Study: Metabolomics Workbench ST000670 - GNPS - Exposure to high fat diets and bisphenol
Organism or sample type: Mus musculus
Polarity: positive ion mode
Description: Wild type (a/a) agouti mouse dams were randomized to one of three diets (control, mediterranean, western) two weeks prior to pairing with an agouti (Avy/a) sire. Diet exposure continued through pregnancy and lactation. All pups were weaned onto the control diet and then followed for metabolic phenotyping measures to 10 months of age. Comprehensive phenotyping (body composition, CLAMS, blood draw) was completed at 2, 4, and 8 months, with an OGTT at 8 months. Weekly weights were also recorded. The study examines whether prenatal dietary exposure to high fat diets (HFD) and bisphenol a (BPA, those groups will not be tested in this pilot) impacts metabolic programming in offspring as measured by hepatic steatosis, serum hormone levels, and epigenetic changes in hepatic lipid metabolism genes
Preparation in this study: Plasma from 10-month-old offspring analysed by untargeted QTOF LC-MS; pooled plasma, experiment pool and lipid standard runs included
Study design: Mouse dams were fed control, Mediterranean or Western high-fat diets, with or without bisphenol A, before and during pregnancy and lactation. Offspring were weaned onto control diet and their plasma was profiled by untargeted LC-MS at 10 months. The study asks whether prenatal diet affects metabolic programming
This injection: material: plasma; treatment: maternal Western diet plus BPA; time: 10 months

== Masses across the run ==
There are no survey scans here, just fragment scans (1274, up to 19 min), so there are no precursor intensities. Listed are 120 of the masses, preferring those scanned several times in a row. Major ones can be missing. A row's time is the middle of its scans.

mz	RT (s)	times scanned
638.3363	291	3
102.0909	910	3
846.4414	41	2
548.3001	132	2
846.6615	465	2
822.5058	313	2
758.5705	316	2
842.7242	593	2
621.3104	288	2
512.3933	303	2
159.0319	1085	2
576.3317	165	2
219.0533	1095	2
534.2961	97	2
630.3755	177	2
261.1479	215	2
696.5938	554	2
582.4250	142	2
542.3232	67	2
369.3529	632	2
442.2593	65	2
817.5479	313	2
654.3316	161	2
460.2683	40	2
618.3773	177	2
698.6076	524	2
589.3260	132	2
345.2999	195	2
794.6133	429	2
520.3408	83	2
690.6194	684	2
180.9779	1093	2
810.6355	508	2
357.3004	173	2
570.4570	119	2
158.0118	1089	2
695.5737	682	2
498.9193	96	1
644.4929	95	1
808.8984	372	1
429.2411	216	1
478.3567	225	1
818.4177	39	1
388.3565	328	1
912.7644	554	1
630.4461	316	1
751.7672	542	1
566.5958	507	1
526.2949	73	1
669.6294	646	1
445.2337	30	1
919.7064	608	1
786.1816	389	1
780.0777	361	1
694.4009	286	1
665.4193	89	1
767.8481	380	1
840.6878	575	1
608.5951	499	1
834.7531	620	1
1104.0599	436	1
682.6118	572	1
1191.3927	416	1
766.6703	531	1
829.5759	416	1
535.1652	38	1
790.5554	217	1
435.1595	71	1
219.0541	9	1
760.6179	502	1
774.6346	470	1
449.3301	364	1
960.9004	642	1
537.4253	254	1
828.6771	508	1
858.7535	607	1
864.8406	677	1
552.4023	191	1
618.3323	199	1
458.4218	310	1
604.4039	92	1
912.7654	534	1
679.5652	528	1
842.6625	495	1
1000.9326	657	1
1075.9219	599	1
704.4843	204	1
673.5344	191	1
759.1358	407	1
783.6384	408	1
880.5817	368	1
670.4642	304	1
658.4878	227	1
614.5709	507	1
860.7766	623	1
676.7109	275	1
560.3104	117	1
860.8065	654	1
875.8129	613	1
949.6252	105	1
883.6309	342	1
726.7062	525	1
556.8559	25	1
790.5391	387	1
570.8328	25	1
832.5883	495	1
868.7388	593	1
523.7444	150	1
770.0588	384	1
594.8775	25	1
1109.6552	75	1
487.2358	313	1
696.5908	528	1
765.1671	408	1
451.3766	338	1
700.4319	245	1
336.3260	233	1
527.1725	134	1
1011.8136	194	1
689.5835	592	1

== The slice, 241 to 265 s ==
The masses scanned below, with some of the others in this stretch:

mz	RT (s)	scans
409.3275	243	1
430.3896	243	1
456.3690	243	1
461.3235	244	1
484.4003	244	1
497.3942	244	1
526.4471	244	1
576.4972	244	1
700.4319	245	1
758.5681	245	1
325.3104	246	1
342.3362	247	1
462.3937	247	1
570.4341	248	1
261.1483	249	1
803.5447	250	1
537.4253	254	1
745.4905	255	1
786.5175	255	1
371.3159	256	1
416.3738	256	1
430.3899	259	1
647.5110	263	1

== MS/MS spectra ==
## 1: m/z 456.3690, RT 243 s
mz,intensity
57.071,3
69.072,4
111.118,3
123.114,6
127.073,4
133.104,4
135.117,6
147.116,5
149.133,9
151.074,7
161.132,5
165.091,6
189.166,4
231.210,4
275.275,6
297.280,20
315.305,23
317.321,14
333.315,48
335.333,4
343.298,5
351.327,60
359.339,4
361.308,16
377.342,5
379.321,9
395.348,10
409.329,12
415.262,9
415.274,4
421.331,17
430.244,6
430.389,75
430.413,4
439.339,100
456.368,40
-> Ion C26H50NO5+, likely [M+NH4]+ of C26H46O5; structure open. This scan alone may not settle the call. Estimated probability 0.92.
Chance of each structure for C26H46O5 [M+NH4]+: CCCCCCCCCCCCCCCCCC=C1CC(CO)(COC(C)=O)OC1=O: 0.41; not listed: 0.59
Annotated peaks: 456.368 = precursor; 439.339 = C26H47O5+ (NH3 lost); 421.331 = C26H45O4+ (H2O + NH3 lost); 409.329 = C25H45O4+ (CH5NO lost); 395.348 = C25H47O3+ (CH3NO2 lost); 379.321 = C24H43O3+ (C2H7NO2 lost); 377.342 = C25H45O2+ (CH5NO3 lost); 361.308 = C24H41O2+; 351.327 = C23H43O2+ (C3H7NO3 lost); 343.298 = C24H39O+; 335.333 = C23H43O+ (C3H7NO4 lost); 333.315 = C23H41O+ (C3H9NO4 lost); 317.321 = C23H41+ (C3H9NO5 lost); 315.305 = C23H39+; 297.280 = C19H37O2+ (C7H13NO3 lost); 275.275 = C20H35+ (C6H15NO5 lost); 231.210 = C17H27+; 165.091 = C10H13O2+; 161.132 = C12H17+; 149.133 = C11H17+; 147.116 = C11H15+; 135.117 = C10H15+

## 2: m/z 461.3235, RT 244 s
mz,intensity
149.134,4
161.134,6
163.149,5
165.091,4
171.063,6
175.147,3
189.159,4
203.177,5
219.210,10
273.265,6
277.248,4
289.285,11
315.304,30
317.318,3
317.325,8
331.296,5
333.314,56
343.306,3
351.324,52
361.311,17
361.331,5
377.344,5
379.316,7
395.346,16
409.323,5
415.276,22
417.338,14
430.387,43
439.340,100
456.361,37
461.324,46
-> Appears at about the same time as scan 1, and together they fit one molecule, C26H46O5, as [M+NH4]+ there and [M+Na]+ here. So this ion is probably C26H46NaO5+.

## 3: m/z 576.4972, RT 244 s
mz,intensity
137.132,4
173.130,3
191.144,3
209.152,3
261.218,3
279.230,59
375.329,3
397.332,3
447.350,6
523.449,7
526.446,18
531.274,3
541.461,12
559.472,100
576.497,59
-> Ion C36H66NO4+, likely [M+NH4]+ of C36H62O4; structure open. Estimated probability 0.96.
Annotated peaks: 576.497 = precursor; 559.472 = C36H63O4+ (NH3 lost); 541.461 = C36H61O3+ (H2O + NH3 lost); 523.449 = C36H59O2+ (2 H2O + NH3 lost); 447.350 = C28H47O4+ (C8H19N lost); 279.230 = C18H31O2+

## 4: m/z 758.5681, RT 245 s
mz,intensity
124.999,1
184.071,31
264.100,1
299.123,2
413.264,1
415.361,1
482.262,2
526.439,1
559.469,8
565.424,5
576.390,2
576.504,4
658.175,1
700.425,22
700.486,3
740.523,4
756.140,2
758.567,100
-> PC 34:2, C42H80NO8P, [M+H]+; phosphatidylcholine by its class-specific fragments. Sum composition; the individual chains are not resolved.
Annotated peaks: 758.567 = precursor; 700.486 = C38H71NO8P+ (C4H10 lost); 565.424 = C30H62O7P+ (C12H19NO lost); 559.469 = C36H63O4+; 415.361 = C28H47O2+; 299.123 = C11H24O7P+

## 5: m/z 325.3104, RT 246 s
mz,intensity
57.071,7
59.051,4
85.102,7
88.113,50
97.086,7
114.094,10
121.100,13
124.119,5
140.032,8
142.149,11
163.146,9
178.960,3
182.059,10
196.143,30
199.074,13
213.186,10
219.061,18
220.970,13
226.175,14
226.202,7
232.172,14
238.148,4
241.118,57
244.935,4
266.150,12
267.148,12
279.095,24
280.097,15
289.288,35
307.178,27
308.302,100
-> Composition C21H41O2+; not identified further. Another ion of the same compound would help confirm this.

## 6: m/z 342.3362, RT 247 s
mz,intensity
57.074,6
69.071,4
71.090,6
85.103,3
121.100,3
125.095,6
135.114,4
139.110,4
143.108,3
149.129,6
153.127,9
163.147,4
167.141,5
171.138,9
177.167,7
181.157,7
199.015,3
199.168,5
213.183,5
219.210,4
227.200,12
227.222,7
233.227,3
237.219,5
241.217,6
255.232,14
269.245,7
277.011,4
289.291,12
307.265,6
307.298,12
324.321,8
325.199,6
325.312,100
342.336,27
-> Composition C21H44NO2+; not identified further. Estimated probability 0.95.
Annotated peaks: 342.336 = precursor; 325.312 = C21H41O2+ (NH3 lost); 307.298 = C21H39O+ (H2O + NH3 lost); 289.291 = C21H37+ (2 H2O + NH3 lost); 269.245 = C17H33O2+ (C4H11N lost); 255.232 = C16H31O2+ (C5H13N lost); 241.217 = C15H29O2+ (C6H15N lost); 227.200 = C14H27O2+ (C7H17N lost); 213.183 = C13H25O2+ (C8H19N lost); 199.168 = C12H23O2+ (C9H21N lost); 171.138 = C10H19O2+ (C11H25N lost); 153.127 = C10H17O+; 125.095 = C8H13O+

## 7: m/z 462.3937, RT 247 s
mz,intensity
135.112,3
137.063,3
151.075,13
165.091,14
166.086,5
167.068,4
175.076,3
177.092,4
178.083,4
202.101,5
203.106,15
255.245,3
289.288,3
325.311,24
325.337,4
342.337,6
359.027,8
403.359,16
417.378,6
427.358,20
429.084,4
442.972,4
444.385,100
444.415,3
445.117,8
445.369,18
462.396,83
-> Best ion formula, uncertain: C29H52NO3+. This scan alone may not settle the call. Estimated probability 0.78.
Annotated peaks: 462.396 = precursor; 445.369 = C29H49O3+ (NH3 lost); 444.385 = C29H50NO2+ (H2O lost); 427.358 = C29H47O2+ (H2O + NH3 lost); 403.359 = C27H47O2+ (C2H5NO lost); 342.337 = C21H44NO2+ (C8H8O lost); 325.311 = C21H41O2+ (C8H11NO lost); 203.106 = C13H15O2+; 166.086 = C9H12NO2+; 165.091 = C10H13O2+; 151.075 = C9H11O2+

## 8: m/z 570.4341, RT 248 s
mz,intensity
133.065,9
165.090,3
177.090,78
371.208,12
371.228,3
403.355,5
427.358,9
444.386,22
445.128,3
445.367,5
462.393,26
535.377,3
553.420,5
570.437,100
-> Ranked ion formulas (unconfirmed): C32H60NO7+ 0.29.

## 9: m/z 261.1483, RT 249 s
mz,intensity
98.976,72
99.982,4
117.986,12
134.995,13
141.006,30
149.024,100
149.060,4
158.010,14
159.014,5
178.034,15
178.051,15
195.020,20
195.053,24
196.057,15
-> Best ion formula, uncertain: C16H21O3+. Another ion of the same compound would help confirm this. Much of the strong signal is not assigned to this ion.

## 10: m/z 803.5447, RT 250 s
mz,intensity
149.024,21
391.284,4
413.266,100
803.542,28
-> Best ion formula, uncertain: C48H76NaO8+. Estimated probability 0.87. Class: Benzene and substituted derivatives.
Annotated peaks: 803.542 = precursor; 149.024 = C8H5O3+

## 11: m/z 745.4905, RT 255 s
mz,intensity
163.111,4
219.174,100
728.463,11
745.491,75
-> [M+NH4]+ of C44H61N3O6; best candidate, uncertain: CC(C)(C)c1cc(Cn2c(=O)n(Cc3cc(C(C)(C)C)c(O)c(C(C)(C)C)c3)c(=O)n(Cc3cc(C(C)(C)C)c(O)c(C(C)(C)C)c3)c2=O)ccc1O. Estimated probability 0.67.
Chance of each structure for C44H61N3O6 [M+NH4]+: CC(C)(C)c1cc(Cn2c(=O)n(Cc3cc(C(C)(C)C)c(O)c(C(C)(C)C)c3)c(=O)n(Cc3cc(C(C)(C)C)c(O)c(C(C)(C)C)c3)c2=O)ccc1O: 0.67; not listed: 0.33
Annotated peaks: 745.491 = precursor; 728.463 = C44H62N3O6+ (NH3 lost); 219.174 = C15H23O+; 163.111 = C11H15O+

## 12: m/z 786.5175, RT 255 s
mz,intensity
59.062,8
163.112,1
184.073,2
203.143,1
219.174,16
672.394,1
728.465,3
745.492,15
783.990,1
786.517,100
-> Best ion formula, uncertain: C46H68N5O6+. Another ion of the same compound would help confirm this. Estimated probability 0.80.
Annotated peaks: 786.517 = precursor; 745.492 = C44H65N4O6+ (C2H3N lost); 728.465 = C44H62N3O6+ (C2H6N2 lost); 219.174 = C15H23O+; 203.143 = C14H19O+

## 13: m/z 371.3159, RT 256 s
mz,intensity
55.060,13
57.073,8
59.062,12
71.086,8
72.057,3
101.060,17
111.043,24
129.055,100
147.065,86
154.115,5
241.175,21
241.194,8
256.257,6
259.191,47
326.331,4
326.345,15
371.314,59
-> Ion C22H43O4+, likely [M+H]+ of C22H42O4; structure open. Estimated probability 0.98.
Annotated peaks: 371.314 = precursor; 259.191 = C14H27O4+ (C8H16 lost); 147.065 = C6H11O4+; 129.055 = C6H9O3+; 111.043 = C6H7O2+; 101.060 = C5H9O2+; 71.086 = C5H11+

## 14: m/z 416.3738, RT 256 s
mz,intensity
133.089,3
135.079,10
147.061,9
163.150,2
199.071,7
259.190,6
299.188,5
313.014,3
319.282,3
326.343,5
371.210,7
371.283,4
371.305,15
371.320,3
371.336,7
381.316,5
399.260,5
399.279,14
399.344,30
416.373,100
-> Best ion formula, uncertain: C24H50NO4+. This scan alone may not settle the call.

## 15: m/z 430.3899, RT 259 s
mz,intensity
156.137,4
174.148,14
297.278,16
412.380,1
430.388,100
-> Ion C25H52NO4+, likely [M+H]+ of C25H51NO4; structure open. Estimated probability 0.98.
Chance of each structure for C25H51NO4 [M+H]+: CCCCCCCCCCCCCCCC(=O)OC(C)CN(CC(C)O)CC(C)O (in silico): 0.17; not listed: 0.83
Annotated peaks: 430.388 = precursor; 412.380 = C25H50NO3+ (H2O lost); 297.278 = C19H37O2+ (C6H15NO2 lost); 174.148 = C9H20NO2+; 156.137 = C9H18NO+

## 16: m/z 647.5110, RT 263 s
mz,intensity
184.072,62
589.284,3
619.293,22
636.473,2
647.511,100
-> Fragments are those of a sphingomyelin. Mass fits SM 30:1;O2, C35H71N2O6P, as [M+H]+.
Annotated peaks: 647.511 = precursor; 184.072 = C5H15NO4P+

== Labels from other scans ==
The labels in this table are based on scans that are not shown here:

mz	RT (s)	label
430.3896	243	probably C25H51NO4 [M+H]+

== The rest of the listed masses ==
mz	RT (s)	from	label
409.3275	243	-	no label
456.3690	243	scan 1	probably C26H46O5 [M+NH4]+
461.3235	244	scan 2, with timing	probably [M+Na]+ of the molecule that gives 456.3690 (C26H46O5)
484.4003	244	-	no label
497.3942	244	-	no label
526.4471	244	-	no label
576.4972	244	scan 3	probably C36H62O4 [M+NH4]+
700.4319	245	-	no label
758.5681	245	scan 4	PC 34:2, C42H80NO8P [M+H]+
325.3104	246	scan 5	probably C21H41O2+
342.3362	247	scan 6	C21H44NO2+
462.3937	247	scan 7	tentatively C29H52NO3+
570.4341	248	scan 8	no label
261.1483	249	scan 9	tentatively C16H21O3+ (the spectrum may be mixed)
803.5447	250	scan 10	tentatively C48H76NaO8+
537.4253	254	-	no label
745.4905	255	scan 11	tentatively CC(C)(C)c1cc(Cn2c(=O)n(Cc3cc(C(C)(C)C)c(O)c(C(C)(C)C)c3)c(=O)n(Cc3cc(C(C)(C)C)c(O)c(C(C)(C)C)c3)c2=O)ccc1O, C44H61N3O6 [M+NH4]+, usually a lab contaminant
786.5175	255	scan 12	tentatively C46H68N5O6+
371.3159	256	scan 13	probably C22H42O4 [M+H]+
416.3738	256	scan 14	tentatively C24H50NO4+
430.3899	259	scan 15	probably C25H51NO4 [M+H]+
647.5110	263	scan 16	SM 30:1;O2, C35H71N2O6P [M+H]+

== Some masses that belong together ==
- At 243 s, 2 masses probably come from one molecule, C26H46O5: 456.3690 [M+NH4]+ and 461.3235 [M+Na]+.